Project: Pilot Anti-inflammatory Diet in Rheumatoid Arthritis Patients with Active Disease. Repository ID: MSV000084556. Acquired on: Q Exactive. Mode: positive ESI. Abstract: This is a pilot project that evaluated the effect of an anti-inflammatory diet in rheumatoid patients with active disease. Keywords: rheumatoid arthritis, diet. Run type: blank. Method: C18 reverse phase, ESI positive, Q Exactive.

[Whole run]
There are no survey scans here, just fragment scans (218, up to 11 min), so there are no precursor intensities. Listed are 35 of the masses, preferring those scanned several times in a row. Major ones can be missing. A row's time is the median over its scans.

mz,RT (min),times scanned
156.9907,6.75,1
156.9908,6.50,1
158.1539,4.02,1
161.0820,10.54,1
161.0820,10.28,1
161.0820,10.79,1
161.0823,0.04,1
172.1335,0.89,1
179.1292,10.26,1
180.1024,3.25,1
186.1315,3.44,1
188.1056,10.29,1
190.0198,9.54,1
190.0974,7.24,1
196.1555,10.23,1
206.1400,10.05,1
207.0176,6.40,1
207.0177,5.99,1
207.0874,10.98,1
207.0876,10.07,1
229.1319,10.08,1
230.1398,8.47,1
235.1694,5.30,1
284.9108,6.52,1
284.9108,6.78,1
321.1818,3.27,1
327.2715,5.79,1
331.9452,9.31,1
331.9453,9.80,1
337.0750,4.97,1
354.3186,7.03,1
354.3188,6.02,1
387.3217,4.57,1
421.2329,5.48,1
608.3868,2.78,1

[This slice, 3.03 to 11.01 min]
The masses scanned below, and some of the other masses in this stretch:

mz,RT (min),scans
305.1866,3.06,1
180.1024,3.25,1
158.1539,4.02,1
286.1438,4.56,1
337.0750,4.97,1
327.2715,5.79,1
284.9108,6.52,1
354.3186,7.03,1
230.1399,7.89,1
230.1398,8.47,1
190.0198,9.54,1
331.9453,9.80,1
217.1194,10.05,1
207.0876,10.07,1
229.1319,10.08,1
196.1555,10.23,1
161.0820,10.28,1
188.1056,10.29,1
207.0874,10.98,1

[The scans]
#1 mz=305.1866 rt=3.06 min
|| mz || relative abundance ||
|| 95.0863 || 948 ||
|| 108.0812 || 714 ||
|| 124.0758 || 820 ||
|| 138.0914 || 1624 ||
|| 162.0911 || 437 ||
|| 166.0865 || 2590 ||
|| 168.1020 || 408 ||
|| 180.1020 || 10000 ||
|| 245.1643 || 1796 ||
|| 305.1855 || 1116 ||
The ion is C17H25N2O3+.
Peaks: 95.0863: C7H11+; 108.0812: C7H10N+; 124.0758: C7H10NO+; 138.0914: C8H12NO+; 162.0911: C10H12NO+; 166.0865: C9H12NO2+; 168.1020: C9H14NO2+; 180.1020: C10H14NO2+; 245.1643: C15H21N2O+ loss of C2H4O2; 305.1855: C17H25N2O3+ (precursor)

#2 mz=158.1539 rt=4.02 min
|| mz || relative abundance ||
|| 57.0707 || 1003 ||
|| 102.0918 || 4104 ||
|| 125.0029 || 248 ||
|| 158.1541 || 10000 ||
Ion C9H20NO+, likely [M+H]+ of C9H19NO; structure open.
Peaks: 57.0707: C4H9+; 102.0918: C5H12NO+ loss of C4H8; 158.1541: C9H20NO+ (precursor)

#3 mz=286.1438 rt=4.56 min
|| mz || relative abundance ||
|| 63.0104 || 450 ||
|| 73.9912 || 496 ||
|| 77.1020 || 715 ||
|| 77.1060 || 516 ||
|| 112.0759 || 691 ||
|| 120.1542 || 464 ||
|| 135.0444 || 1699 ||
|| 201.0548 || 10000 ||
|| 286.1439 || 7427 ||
The ion is C17H20NO3+. Class: Benzodioxoles.
Peaks: 112.0759: C6H10NO+; 135.0444: C8H7O2+; 201.0548: C12H9O3+ loss of C5H11N; 286.1439: C17H20NO3+ (precursor)

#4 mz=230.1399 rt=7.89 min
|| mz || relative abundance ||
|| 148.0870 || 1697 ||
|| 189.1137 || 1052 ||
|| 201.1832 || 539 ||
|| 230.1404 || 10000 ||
The ion is C12H16N5+.
Peaks: 148.0870: C8H10N3+ loss of C4H6N2; 189.1137: C10H13N4+ loss of C2H3N; 230.1404: C12H16N5+ (precursor)

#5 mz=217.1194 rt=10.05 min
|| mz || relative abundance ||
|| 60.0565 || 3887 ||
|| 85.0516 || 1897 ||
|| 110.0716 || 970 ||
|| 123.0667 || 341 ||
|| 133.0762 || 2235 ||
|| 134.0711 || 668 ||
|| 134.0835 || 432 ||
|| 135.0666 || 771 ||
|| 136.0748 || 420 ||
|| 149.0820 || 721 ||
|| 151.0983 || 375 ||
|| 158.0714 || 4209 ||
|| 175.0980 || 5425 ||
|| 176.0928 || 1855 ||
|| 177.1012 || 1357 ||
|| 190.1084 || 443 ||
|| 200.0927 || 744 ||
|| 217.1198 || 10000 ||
The ion is C10H13N6+.
Peaks: 110.0716: C5H8N3+; 123.0667: C5H7N4+ loss of C5H6N2; 133.0762: C8H9N2+ loss of C2H4N4; 134.0711: C7H8N3+ loss of C3H5N3; 135.0666: C6H7N4+ loss of C4H6N2; 149.0820: C7H9N4+ loss of C3H4N2; 151.0983: C7H11N4+ loss of C3H2N2; 158.0714: C9H8N3+ loss of CH5N3; 175.0980: C9H11N4+ loss of CH2N2; 176.0928: C8H10N5+ loss of C2H3N; 190.1084: C9H12N5+ loss of HCN; 200.0927: C10H10N5+ loss of NH3; 217.1198: C10H13N6+ (precursor)

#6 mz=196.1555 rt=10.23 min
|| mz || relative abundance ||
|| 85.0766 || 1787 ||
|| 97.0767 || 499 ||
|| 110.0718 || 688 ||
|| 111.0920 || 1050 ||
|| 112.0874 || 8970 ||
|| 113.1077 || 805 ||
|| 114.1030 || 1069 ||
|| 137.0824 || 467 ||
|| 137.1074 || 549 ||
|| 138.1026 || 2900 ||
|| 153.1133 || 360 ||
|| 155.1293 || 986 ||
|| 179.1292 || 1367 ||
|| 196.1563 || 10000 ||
Best ion formula, uncertain: C9H18N5+.
Peaks: 85.0766: C4H9N2+; 97.0767: C5H9N2+ loss of C4H9N3; 110.0718: C5H8N3+ loss of C4H10N2; 111.0920: C6H11N2+ loss of C3H7N3; 112.0874: C5H10N3+ loss of C4H8N2; 113.1077: C6H13N2+ loss of C3H5N3; 114.1030: C5H12N3+ loss of C4H6N2; 137.0824: C6H9N4+ loss of C3H9N; 137.1074: C8H13N2+ loss of CH5N3; 138.1026: C7H12N3+ loss of C2H6N2; 153.1133: C7H13N4+ loss of C2H5N; 155.1293: C7H15N4+ loss of C2H3N; 179.1292: C9H15N4+ loss of NH3; 196.1563: C9H18N5+ (precursor)

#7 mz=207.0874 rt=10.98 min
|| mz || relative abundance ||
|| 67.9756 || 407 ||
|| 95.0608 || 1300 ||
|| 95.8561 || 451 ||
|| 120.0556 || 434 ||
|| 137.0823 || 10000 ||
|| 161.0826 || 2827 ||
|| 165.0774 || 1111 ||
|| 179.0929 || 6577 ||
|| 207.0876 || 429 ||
The ion is C9H11N4O2+.
Peaks: 95.0608: C5H7N2+; 120.0556: C6H6N3+ loss of C3H5NO2; 137.0823: C6H9N4+ loss of C3H2O2; 161.0826: C8H9N4+ loss of CH2O2; 165.0774: C7H9N4O+ loss of C2H2O; 179.0929: C8H11N4O+ loss of CO; 207.0876: C9H11N4O2+ (precursor)

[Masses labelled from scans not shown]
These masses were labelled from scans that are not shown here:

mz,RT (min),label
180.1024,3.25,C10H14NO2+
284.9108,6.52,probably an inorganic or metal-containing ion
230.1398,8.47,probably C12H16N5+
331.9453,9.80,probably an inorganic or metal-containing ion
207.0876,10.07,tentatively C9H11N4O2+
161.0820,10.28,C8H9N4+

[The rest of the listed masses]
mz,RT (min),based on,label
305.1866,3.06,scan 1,C17H25N2O3+
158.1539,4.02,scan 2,probably C9H19NO [M+H]+
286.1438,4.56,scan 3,C17H20NO3+
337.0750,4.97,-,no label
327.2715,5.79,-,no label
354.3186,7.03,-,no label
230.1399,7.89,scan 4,C12H16N5+
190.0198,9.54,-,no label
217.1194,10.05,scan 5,C10H13N6+
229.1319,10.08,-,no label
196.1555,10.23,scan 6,tentatively C9H18N5+
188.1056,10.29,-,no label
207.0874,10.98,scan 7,C9H11N4O2+